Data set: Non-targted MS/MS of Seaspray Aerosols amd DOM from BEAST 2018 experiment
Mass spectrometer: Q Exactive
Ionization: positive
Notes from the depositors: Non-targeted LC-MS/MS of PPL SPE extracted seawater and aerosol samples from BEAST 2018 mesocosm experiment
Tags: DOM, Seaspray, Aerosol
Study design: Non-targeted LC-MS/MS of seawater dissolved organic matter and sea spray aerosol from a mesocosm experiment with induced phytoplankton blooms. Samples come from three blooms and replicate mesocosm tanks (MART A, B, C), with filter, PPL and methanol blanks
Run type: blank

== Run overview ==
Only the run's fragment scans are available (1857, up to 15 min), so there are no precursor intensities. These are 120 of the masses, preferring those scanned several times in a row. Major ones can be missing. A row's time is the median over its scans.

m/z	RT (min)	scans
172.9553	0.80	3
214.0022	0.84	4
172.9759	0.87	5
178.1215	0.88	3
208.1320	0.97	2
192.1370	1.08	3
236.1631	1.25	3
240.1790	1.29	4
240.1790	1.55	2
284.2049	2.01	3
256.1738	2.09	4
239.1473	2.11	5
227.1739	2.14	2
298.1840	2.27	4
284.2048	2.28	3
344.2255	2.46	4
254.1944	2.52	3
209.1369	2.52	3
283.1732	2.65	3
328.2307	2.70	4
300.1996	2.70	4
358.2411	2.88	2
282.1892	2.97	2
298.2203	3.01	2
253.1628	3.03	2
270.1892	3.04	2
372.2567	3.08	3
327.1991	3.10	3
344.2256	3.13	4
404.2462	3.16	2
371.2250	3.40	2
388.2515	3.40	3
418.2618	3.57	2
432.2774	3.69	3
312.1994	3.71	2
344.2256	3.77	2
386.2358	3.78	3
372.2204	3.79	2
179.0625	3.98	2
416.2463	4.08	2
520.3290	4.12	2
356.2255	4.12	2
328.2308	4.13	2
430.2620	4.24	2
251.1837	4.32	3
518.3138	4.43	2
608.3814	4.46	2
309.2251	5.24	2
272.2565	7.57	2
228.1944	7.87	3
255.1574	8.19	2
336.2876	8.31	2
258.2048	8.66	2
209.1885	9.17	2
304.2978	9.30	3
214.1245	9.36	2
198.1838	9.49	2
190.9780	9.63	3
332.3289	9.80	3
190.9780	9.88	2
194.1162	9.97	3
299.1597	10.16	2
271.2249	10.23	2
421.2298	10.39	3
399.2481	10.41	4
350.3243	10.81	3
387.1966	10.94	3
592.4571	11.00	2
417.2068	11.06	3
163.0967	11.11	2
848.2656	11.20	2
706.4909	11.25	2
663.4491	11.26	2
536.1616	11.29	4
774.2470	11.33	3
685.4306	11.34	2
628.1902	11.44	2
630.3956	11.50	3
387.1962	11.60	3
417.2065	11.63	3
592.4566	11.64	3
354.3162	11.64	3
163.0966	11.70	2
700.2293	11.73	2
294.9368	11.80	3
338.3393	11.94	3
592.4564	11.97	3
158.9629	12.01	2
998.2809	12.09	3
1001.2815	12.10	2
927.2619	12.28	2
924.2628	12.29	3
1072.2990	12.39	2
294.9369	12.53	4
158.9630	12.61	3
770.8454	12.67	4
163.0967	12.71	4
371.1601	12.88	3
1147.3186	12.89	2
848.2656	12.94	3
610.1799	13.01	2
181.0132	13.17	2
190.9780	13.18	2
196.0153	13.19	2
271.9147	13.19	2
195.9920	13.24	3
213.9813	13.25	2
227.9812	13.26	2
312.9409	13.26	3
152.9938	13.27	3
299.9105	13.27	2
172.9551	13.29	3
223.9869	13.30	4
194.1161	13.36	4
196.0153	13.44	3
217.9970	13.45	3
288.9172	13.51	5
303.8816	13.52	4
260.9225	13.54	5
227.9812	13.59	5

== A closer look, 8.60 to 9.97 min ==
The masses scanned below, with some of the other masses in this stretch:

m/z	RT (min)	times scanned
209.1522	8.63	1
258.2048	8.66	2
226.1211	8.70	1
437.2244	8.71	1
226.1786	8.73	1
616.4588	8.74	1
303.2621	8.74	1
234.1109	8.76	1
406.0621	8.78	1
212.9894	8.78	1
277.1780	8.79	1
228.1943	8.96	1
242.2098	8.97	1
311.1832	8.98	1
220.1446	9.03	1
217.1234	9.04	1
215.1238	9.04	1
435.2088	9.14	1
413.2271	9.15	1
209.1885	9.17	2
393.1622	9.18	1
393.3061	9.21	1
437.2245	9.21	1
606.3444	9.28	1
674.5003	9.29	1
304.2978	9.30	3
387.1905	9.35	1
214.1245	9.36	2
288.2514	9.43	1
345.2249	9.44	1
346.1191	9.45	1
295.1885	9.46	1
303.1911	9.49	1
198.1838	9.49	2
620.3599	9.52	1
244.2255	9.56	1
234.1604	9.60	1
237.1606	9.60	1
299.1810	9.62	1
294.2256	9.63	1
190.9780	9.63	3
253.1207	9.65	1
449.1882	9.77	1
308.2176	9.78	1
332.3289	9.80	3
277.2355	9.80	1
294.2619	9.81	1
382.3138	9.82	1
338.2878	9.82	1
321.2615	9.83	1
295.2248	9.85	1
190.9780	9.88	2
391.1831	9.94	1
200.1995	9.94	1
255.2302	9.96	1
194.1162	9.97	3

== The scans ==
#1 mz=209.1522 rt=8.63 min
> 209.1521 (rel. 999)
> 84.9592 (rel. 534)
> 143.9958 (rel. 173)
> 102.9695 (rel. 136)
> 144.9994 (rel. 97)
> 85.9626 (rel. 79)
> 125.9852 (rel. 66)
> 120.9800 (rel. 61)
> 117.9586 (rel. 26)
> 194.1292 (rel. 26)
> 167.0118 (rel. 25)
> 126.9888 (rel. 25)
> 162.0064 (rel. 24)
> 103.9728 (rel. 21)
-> Ion formula probably C13H21O2+. This spectrum alone may not be enough to confirm it.

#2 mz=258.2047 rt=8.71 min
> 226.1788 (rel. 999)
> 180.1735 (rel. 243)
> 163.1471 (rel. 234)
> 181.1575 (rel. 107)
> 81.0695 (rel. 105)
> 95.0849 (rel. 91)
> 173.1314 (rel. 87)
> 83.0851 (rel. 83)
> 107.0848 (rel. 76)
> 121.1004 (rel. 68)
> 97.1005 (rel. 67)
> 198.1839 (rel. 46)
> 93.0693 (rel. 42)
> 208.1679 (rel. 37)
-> The ion is C14H28NO3+. (p = 1.00). Likely class: Fatty Acyls.
Fragment ions:
m/z 226.1788 C13H24NO2+ loss of CH4O
m/z 198.1839 C12H24NO+ loss of C2H4O2
m/z 181.1575 C12H21O+ loss of C2H7NO2
m/z 180.1735 C12H22N+ loss of C2H6O3
m/z 173.1314 C13H17+
m/z 163.1471 C12H19+
m/z 121.1004 C9H13+
m/z 107.0848 C8H11+
m/z 97.1005 C7H13+ loss of C7H15NO3
m/z 95.0849 C7H11+ loss of C7H17NO3
m/z 93.0693 C7H9+
m/z 83.0851 C6H11+ loss of C8H17NO3
m/z 81.0695 C6H9+ loss of C8H19NO3

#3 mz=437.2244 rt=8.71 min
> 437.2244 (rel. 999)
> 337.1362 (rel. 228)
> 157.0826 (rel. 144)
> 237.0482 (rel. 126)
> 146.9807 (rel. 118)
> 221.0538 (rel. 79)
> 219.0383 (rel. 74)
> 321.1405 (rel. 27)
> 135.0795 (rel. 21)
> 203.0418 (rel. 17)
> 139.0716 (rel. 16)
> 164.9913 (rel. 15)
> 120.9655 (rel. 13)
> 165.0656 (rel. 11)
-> Ion C18H39NaO8P+, likely [M+Na]+ of C18H39O8P; structure open. (p = 0.97).
Fragment ions:
m/z 437.2244 precursor
m/z 337.1362 C12H27NaO7P+ loss of C6H12O
m/z 237.0482 C6H15NaO6P+
m/z 221.0538 C6H15NaO5P+
m/z 219.0383 C6H13NaO5P+
m/z 164.9913 C2H7NaO5P+
m/z 157.0826 C6H14NaO3+
m/z 146.9807 C2H5NaO4P+
m/z 139.0716 C6H12NaO2+
m/z 135.0795 C9H11O+
Candidates for C18H39O8P [M+Na]+, with the chance of each:
bis(2-butoxyethyl) 2-(4-hydroxybutoxy)ethyl phosphate, CCCCOCCOP(=O)(OCCOCCCC)OCCOCCCCO: 0.35
bis(2-butoxyethyl) 2-(3-hydroxybutoxy)ethyl phosphate, CCCCOCCOP(=O)(OCCOCCCC)OCCOCCC(C)O: 0.25
bis(2-butoxyethyl) 2-(2-hydroxybutoxy)ethyl phosphate, CCCCOCCOP(=O)(OCCOCCCC)OCCOCC(O)CC (in silico): 0.04
not listed: 0.36

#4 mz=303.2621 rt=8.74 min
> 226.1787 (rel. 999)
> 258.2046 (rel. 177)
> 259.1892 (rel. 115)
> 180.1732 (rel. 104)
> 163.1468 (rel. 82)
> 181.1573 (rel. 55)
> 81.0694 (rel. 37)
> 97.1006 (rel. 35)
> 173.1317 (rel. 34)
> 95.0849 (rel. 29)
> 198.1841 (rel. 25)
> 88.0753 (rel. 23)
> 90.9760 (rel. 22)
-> Ion formula probably C16H35N2O3+. (p = 0.60).
Fragment ions:
m/z 258.2046 C14H28NO3+ loss of C2H7N
m/z 226.1787 C13H24NO2+
m/z 163.1468 C12H19+

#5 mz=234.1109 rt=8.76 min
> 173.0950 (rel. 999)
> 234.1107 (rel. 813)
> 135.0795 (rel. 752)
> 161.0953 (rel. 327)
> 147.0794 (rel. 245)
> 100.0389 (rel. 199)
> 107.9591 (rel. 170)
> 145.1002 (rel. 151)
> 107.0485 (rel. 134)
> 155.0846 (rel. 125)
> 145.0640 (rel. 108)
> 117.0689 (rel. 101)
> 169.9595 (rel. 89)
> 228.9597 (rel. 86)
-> Ion C13H16NO3+, likely [M+H]+ of C13H15NO3; structure open. (p = 0.94). Likely class: Phenol ethers.
Fragment ions:
m/z 234.1107 precursor
m/z 173.0950 C12H13O+ loss of CH3NO2
m/z 161.0953 C11H13O+ loss of C2H3NO2
m/z 155.0846 C12H11+ loss of CH5NO3
m/z 147.0794 C10H11O+ loss of C3H5NO2
m/z 145.1002 C11H13+ loss of C2H3NO3
m/z 145.0640 C10H9O+ loss of C3H7NO2
m/z 135.0795 C9H11O+ loss of C4H5NO2
m/z 117.0689 C9H9+ loss of C4H7NO3
m/z 107.0485 C7H7O+ loss of C6H9NO2
m/z 100.0389 C4H6NO2+ loss of C9H10O

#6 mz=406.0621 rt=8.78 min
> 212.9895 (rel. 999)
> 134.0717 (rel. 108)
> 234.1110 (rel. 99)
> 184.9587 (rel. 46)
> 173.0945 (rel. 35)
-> The ion is C19H21BrNO4+. (p = 0.99).
Fragment ions:
m/z 234.1110 C13H16NO3+ loss of C6H5BrO
m/z 212.9895 C9H10BrO+ loss of C10H11NO3
m/z 184.9587 C7H6BrO+
m/z 134.0717 C9H10O+•

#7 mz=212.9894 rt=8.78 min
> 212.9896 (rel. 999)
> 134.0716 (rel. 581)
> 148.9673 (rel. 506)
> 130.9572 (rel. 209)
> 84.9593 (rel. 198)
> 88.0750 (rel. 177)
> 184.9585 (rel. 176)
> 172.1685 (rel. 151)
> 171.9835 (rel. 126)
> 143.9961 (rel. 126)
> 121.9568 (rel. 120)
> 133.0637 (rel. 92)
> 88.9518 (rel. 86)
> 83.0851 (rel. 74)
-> Mass differences fit C2H4 to 184.9585.

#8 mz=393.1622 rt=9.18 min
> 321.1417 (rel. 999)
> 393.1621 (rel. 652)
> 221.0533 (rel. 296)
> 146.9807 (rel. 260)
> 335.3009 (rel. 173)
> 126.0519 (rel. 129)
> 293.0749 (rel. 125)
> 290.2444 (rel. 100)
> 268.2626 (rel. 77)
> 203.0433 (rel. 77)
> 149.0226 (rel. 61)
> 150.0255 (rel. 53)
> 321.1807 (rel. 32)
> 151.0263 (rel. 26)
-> Ion C15H31NaO8P+, likely [M+Na]+ of C15H31O8P; structure open. (p = 0.86).
Fragment ions:
m/z 393.1621 precursor
m/z 321.1417 C12H27NaO6P+ loss of C3H4O2
m/z 293.0749 C9H19NaO7P+ loss of C6H12O
m/z 221.0533 C6H15NaO5P+ loss of C9H16O3
m/z 203.0433 C6H13NaO4P+ loss of C9H18O4
m/z 149.0226 C8H5O3+
m/z 146.9807 C2H5NaO4P+
Candidates for C15H31O8P [M+Na]+, with the chance of each:
2-[bis(2-butoxyethoxy)phosphoryloxy]ethyl formate, CCCCOCCOP(=O)(OCCOC=O)OCCOCCCC: 0.28
CCCCOCCOP(=O)(OCCOCCCC)OCCC(=O)O (in silico): 0.13
not listed: 0.59

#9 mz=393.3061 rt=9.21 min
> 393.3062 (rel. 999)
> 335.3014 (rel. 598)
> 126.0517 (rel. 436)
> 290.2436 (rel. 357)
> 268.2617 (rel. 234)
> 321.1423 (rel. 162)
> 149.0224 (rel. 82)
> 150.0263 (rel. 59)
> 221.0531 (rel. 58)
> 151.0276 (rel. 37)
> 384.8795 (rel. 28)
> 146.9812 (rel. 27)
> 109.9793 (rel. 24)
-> [M+Na]+ of C21H42N2O3; probably Myristamidopropyl betaine, CCCCCCCCCCCCCC(=O)NCCC[N+](C)(C)CC(=O)[O-] or a near isomer. (p = 0.72).
Fragment ions:
m/z 393.3062 precursor
m/z 335.3014 C19H40N2NaO+ loss of C2H2O2
m/z 290.2436 C17H33NNaO+ loss of C4H9NO2
m/z 268.2617 C17H34NO+ loss of C4H8NNaO2
m/z 126.0517 C4H9NNaO2+

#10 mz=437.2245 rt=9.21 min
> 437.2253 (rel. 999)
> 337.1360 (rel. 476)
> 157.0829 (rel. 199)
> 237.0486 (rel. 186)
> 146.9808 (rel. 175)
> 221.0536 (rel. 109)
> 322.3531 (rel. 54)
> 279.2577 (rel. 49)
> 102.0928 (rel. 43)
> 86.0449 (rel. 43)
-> Ion C18H39NaO8P+, likely [M+Na]+ of C18H39O8P; structure open. (p = 0.94). Likely class: Organic phosphoric acids and derivatives.
Fragment ions:
m/z 437.2253 precursor
m/z 337.1360 C12H27NaO7P+ loss of C6H12O
m/z 237.0486 C6H15NaO6P+
m/z 221.0536 C6H15NaO5P+
m/z 157.0829 C6H14NaO3+
m/z 146.9808 C2H5NaO4P+
Candidates for C18H39O8P [M+Na]+, with the chance of each:
bis(2-butoxyethyl) 2-(4-hydroxybutoxy)ethyl phosphate, CCCCOCCOP(=O)(OCCOCCCC)OCCOCCCCO: 0.19
bis(2-butoxyethyl) 2-(3-hydroxybutoxy)ethyl phosphate, CCCCOCCOP(=O)(OCCOCCCC)OCCOCCC(C)O: 0.19
bis(2-butoxyethyl) 2-(2-hydroxybutoxy)ethyl phosphate, CCCCOCCOP(=O)(OCCOCCCC)OCCOCC(O)CC (in silico): 0.04
not listed: 0.58

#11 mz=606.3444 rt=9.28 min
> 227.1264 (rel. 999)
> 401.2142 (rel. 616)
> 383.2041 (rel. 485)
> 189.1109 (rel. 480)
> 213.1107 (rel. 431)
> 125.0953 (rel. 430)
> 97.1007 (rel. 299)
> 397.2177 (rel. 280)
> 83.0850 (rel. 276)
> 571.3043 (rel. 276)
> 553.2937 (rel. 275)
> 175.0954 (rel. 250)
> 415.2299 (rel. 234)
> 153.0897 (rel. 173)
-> Ion formula probably C29H52NO12+.
Fragment ions:
m/z 415.2299 C21H35O8+ loss of C8H17NO4
m/z 401.2142 C20H33O8+
m/z 383.2041 C20H31O7+
m/z 227.1264 C12H19O4+
m/z 213.1107 C11H17O4+
m/z 189.1109 C9H17O4+
m/z 175.0954 C8H15O4+
m/z 153.0897 C9H13O2+
m/z 125.0953 C8H13O+
m/z 97.1007 C7H13+
m/z 83.0850 C6H11+

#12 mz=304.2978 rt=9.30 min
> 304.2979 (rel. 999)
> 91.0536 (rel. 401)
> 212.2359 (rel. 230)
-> The ion is C21H38N+. (p = 1.00).
Fragment ions:
m/z 304.2979 precursor
m/z 212.2359 C14H30N+ loss of C7H8
m/z 91.0536 C7H7+

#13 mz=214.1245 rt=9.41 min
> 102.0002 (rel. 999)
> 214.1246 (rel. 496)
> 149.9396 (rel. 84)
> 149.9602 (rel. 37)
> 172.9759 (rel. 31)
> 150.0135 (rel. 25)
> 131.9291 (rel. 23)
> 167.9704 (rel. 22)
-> [M+H]+ of C11H19NOS; best candidate, uncertain: Octhilinone, CCCCCCCCn1sccc1=O. This spectrum alone may not be enough to confirm it. (p = 0.65).
Fragment ions:
m/z 214.1246 precursor
m/z 102.0002 C3H4NOS+ loss of C8H16
Candidates for C11H19NOS [M+H]+, with the chance of each:
Octhilinone, CCCCCCCCn1sccc1=O: 0.65
not listed: 0.35

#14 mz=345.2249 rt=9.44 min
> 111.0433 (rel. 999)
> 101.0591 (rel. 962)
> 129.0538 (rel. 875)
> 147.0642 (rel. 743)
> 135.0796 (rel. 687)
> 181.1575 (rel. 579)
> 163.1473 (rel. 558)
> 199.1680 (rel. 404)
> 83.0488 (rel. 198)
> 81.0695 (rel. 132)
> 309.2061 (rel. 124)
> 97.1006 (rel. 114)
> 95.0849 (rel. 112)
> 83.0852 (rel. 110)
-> Ion C18H33O6+, likely [M+H]+ of C18H32O6; structure open. (p = 0.98).
Fragment ions:
m/z 199.1680 C12H23O2+ loss of C6H10O4
m/z 181.1575 C12H21O+ loss of C6H12O5
m/z 163.1473 C12H19+ loss of C6H14O6
m/z 147.0642 C6H11O4+ loss of C12H22O2
m/z 135.0796 C9H11O+
m/z 129.0538 C6H9O3+
m/z 111.0433 C6H7O2+
m/z 101.0591 C5H9O2+
m/z 97.1006 C7H13+
m/z 95.0849 C7H11+
m/z 83.0852 C6H11+
m/z 83.0488 C5H7O+
m/z 81.0695 C6H9+
Candidates for C18H32O6 [M+H]+, with the chance of each:
O=C(O)CCCCCCCCCCCOC(=O)CCCCC(=O)O (in silico): 0.12
not listed: 0.88

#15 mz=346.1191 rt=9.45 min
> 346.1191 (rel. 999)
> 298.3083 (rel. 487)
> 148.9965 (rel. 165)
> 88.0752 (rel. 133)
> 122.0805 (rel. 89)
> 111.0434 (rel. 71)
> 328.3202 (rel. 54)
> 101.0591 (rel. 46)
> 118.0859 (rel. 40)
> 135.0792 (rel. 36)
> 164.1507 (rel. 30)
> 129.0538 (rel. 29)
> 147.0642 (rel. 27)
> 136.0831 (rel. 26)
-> Unknown.

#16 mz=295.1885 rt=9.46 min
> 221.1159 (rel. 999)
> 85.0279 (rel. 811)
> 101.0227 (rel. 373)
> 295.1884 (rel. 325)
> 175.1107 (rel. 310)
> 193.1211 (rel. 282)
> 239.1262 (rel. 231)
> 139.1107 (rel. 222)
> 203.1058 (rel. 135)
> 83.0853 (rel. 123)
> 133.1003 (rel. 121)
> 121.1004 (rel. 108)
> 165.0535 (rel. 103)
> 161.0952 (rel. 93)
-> Ion C17H27O4+, likely [M+H]+ of C17H26O4; structure open. (p = 0.86).
Fragment ions:
m/z 295.1884 precursor
m/z 239.1262 C13H19O4+ loss of C4H8
m/z 221.1159 C13H17O3+ loss of C4H10O
m/z 193.1211 C12H17O2+ loss of C5H10O2
m/z 175.1107 C12H15O+ loss of C5H12O3
m/z 165.0535 C9H9O3+ loss of C8H18O
m/z 161.0952 C11H13O+ loss of C6H14O3
m/z 139.1107 C9H15O+ loss of C8H12O3
m/z 133.1003 C10H13+ loss of C7H14O4
m/z 121.1004 C9H13+ loss of C8H14O4
m/z 101.0227 C4H5O3+ loss of C13H22O
m/z 85.0279 C4H5O2+
m/z 83.0853 C6H11+

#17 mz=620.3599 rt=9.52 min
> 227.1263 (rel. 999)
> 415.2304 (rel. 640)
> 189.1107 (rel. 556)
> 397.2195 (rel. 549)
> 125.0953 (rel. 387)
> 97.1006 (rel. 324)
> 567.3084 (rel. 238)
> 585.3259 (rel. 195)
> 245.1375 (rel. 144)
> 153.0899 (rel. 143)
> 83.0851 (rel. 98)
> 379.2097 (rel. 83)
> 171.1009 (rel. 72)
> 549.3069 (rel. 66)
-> Ion formula probably C30H54NO12+.
Fragment ions:
m/z 415.2304 C21H35O8+
m/z 397.2195 C21H33O7+
m/z 245.1375 C12H21O5+
m/z 227.1263 C12H19O4+
m/z 189.1107 C9H17O4+
m/z 171.1009 C9H15O3+
m/z 153.0899 C9H13O2+
m/z 125.0953 C8H13O+
m/z 97.1006 C7H13+
m/z 83.0851 C6H11+

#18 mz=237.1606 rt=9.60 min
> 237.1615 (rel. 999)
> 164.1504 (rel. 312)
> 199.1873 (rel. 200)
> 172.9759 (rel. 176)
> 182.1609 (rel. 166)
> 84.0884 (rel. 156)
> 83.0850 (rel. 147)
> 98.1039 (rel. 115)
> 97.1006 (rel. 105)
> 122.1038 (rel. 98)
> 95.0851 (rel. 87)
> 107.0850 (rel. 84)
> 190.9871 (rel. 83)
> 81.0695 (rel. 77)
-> No confident match or formula.

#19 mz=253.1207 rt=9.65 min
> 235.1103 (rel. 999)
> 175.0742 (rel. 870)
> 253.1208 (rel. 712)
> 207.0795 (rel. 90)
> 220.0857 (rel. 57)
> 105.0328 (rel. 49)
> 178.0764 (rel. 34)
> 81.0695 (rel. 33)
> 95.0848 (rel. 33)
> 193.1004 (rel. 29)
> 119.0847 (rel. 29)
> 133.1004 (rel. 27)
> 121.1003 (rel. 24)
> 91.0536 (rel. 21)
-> Ion C17H17O2+, likely [M+H]+ of C17H16O2; structure open. (p = 0.99).
Fragment ions:
m/z 253.1208 precursor
m/z 235.1103 C17H15O+ loss of H2O
m/z 207.0795 C15H11O+ loss of C2H6O
m/z 175.0742 C11H11O2+ loss of C6H6
m/z 105.0328 C7H5O+ loss of C10H12O

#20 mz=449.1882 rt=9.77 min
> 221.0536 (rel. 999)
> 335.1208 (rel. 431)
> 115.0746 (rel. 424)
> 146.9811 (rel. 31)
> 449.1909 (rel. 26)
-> Ion C18H35NaO9P+, likely [M+Na]+ of C18H35O9P; structure open. (p = 0.70).
Fragment ions:
m/z 449.1909 precursor
m/z 335.1208 C12H25NaO7P+ loss of C6H10O2
m/z 221.0536 C6H15NaO5P+
m/z 115.0746 C6H11O2+
Candidates for C18H35O9P [M+Na]+, with the chance of each:
CCCCOCCOP(=O)(OCCOC(=O)CCC)OCCOC(=O)CCC (in silico): 0.13
CCCCOCCOP(=O)(OCCOC(=O)C(C)C)OCCOC(=O)C(C)C (in silico): 0.06
not listed: 0.81

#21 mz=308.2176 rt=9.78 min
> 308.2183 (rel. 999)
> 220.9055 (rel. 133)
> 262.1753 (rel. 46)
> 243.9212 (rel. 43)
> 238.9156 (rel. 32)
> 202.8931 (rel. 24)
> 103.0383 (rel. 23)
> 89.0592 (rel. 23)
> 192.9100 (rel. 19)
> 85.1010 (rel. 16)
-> Mass differences fit C2H6O to 262.1753.

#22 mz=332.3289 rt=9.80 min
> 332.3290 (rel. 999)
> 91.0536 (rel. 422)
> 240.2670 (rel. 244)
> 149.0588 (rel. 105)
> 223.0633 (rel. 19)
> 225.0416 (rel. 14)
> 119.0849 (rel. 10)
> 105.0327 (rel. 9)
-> The ion is C23H42N+. (p = 1.00). Likely class: Benzene and substituted derivatives.
Fragment ions:
m/z 332.3290 precursor
m/z 240.2670 C16H34N+ loss of C7H8
m/z 91.0536 C7H7+

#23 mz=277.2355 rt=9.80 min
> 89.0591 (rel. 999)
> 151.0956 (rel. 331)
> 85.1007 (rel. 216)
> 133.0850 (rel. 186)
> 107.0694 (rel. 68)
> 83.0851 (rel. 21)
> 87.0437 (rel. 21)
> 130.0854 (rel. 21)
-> The ion is C15H33O4+. (p = 1.00). Likely class: Organooxygen compounds.
Fragment ions:
m/z 151.0956 C6H15O4+ loss of C9H18
m/z 107.0694 C4H11O3+ loss of C11H22O
m/z 85.1007 C6H13+ loss of C9H20O4

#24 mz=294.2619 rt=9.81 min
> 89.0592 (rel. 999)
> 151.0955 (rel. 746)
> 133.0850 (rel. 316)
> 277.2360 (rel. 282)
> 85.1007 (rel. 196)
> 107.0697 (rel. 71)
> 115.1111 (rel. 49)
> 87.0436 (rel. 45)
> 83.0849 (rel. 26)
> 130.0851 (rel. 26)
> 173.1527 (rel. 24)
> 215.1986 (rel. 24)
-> Ion C15H36NO4+, likely [M+NH4]+ of C15H32O4; structure open. (p = 0.99).
Fragment ions:
m/z 277.2360 C15H33O4+ loss of NH3
m/z 151.0955 C6H15O4+ loss of C9H21N
m/z 115.1111 C7H15O+
m/z 107.0697 C4H11O3+ loss of C11H25NO
m/z 87.0436 C4H7O2+
m/z 85.1007 C6H13+
Candidates for C15H32O4 [M+NH4]+, with the chance of each:
2-[2-(2-nonoxyethoxy)ethoxy]ethanol, CCCCCCCCCOCCOCCOCCO: 0.45
2-[2-[2-(7-methyloctoxy)ethoxy]ethoxy]ethanol, CC(C)CCCCCCOCCOCCOCCO: 0.04
not listed: 0.51

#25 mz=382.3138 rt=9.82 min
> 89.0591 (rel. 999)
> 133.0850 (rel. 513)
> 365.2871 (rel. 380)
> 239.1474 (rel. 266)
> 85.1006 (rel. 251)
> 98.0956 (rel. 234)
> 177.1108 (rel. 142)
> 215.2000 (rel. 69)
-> The ion is C19H44NO6+. (p = 1.00).
Fragment ions:
m/z 365.2871 C19H41O6+ loss of NH3
m/z 239.1474 C10H23O6+ loss of C9H21N
m/z 177.1108 C8H17O4+
m/z 133.0850 C6H13O3+
m/z 89.0591 C4H9O2+
m/z 85.1006 C6H13+

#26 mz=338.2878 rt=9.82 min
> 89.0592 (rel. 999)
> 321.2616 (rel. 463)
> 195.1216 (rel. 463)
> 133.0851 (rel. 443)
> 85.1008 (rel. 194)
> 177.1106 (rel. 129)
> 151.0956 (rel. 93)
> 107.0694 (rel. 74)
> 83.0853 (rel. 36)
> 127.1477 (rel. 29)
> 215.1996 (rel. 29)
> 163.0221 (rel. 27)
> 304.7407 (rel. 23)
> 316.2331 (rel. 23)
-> Ion C17H40NO5+, likely [M+NH4]+ of C17H36O5; structure open. (p = 1.00).
Fragment ions:
m/z 321.2616 C17H37O5+ loss of NH3
m/z 195.1216 C8H19O5+ loss of C9H21N
m/z 151.0956 C6H15O4+ loss of C11H25NO
m/z 107.0694 C4H11O3+
m/z 85.1008 C6H13+
Candidates for C17H36O5 [M+NH4]+, with the chance of each:
2-[2-[2-(2-nonoxyethoxy)ethoxy]ethoxy]ethanol, CCCCCCCCCOCCOCCOCCOCCO: 0.34
2-[2-[2-[2-(7-methyloctoxy)ethoxy]ethoxy]ethoxy]ethanol, CC(C)CCCCCCOCCOCCOCCOCCO: 0.06
not listed: 0.60

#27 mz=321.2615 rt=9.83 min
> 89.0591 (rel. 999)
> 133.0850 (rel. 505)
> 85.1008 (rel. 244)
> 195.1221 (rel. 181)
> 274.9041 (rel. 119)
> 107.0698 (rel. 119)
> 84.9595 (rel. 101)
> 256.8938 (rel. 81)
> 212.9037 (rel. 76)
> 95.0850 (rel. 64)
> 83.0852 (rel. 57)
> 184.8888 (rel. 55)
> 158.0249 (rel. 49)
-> Elutes with scan 26, and together they fit one molecule, C17H36O5, as [M+NH4]+ there and [M+H]+ here. So this ion is probably C17H37O5+.
Fragment ions:
m/z 195.1221 C8H19O5+ loss of C9H18
m/z 107.0698 C4H11O3+
m/z 95.0850 C7H11+
m/z 85.1008 C6H13+
m/z 83.0852 C6H11+
Candidates for C17H36O5 [M+H]+, with the chance of each:
2-[2-[2-(2-nonoxyethoxy)ethoxy]ethoxy]ethanol, CCCCCCCCCOCCOCCOCCOCCO: 0.49
2-[2-[2-[2-(7-methyloctoxy)ethoxy]ethoxy]ethoxy]ethanol, CC(C)CCCCCCOCCOCCOCCOCCO: 0.04
2-[2-[2-[2-(2-methyloctoxy)ethoxy]ethoxy]ethoxy]ethanol, CCCCCCC(C)COCCOCCOCCOCCO: 0.04
2-[2-[2-[2-(3-methyloctoxy)ethoxy]ethoxy]ethoxy]ethanol, CCCCCC(C)CCOCCOCCOCCOCCO: 0.04
2-[2-[2-[2-(6-methyloctoxy)ethoxy]ethoxy]ethoxy]ethanol, CCC(C)CCCCCOCCOCCOCCOCCO: 0.03
not listed: 0.36

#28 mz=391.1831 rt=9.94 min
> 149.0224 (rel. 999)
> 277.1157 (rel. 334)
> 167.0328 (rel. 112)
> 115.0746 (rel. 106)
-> Tentative formulas, best first: C16H33NaO7P+, score 0.62; C20H27N2O6+, score 0.37. Top candidate: [M+Na]+ of C16H33O7P. If C16H33NaO7P+: fragments: 277.1157 C10H23NaO5P+, 167.0328 C8H7O4+, 149.0224 C8H5O3+, 115.0746 C6H11O2+.

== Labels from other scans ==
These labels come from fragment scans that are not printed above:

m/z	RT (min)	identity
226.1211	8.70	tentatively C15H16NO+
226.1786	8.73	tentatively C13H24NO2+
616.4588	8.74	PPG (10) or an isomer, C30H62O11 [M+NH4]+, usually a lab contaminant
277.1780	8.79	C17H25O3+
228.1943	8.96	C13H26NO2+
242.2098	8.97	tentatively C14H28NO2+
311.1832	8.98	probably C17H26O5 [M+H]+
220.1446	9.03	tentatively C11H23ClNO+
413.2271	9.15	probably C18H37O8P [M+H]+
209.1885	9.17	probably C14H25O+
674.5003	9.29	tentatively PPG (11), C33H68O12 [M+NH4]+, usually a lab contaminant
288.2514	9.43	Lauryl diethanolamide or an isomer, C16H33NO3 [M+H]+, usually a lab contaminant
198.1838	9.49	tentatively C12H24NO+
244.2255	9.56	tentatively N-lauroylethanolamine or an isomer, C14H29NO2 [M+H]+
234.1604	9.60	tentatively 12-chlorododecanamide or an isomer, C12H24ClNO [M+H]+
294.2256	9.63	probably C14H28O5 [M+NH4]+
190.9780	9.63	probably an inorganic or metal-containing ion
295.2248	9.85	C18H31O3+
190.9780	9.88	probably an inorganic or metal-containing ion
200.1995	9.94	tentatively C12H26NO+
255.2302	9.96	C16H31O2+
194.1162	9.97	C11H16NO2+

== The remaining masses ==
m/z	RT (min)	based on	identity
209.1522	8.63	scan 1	tentatively C13H21O2+
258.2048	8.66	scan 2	C14H28NO3+
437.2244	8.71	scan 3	probably C18H39O8P [M+Na]+
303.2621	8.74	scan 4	tentatively C16H35N2O3+
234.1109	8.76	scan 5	probably C13H15NO3 [M+H]+
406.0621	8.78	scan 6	C19H21BrNO4+
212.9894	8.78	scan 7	unlabelled
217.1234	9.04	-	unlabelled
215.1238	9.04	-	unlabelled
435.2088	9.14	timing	probably [M+Na]+ of the molecule that gives 413.2271 (C18H37O8P)
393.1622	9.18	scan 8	probably C15H31O8P [M+Na]+
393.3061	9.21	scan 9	likely Myristamidopropyl betaine or an isomer, C21H42N2O3 [M+Na]+, usually a lab contaminant
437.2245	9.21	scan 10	probably C18H39O8P [M+Na]+
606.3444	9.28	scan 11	tentatively C29H52NO12+
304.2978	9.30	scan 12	C21H38N+
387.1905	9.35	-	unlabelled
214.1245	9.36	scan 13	tentatively Octhilinone, C11H19NOS [M+H]+, usually a lab contaminant
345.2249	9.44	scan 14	probably C18H32O6 [M+H]+
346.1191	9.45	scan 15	unlabelled
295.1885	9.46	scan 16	probably C17H26O4 [M+H]+
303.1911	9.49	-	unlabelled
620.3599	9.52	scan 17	tentatively C30H54NO12+
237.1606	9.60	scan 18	unlabelled
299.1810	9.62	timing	probably [M+Na]+ of the molecule that gives 294.2256 (C14H28O5)
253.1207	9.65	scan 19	probably C17H16O2 [M+H]+
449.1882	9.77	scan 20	probably C18H35O9P [M+Na]+
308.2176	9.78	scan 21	unlabelled
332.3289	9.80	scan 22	C23H42N+
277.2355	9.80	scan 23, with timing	probably [M+H]+ of the molecule that gives 294.2619 (C15H32O4)
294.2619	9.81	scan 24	probably C15H32O4 [M+NH4]+
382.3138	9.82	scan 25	C19H44NO6+
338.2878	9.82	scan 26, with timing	probably [M+NH4]+ of the molecule that gives 321.2615 (C17H36O5)
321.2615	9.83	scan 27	probably C17H36O5 [M+H]+
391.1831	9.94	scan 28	unlabelled

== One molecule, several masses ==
- At 9.15 min, 2 masses probably come from one molecule, C18H37O8P: 413.2271 [M+H]+ and 435.2088 [M+Na]+.
- At 9.63 min, 2 masses probably come from one molecule, C14H28O5: 294.2256 [M+NH4]+ and 299.1810 [M+Na]+.
- At 9.81 min, 2 masses probably come from one molecule, C15H32O4: 294.2619 [M+NH4]+ and 277.2355 [M+H]+.
- At 9.83 min, 2 masses probably come from one molecule, C17H36O5: 321.2615 [M+H]+ and 338.2878 [M+NH4]+.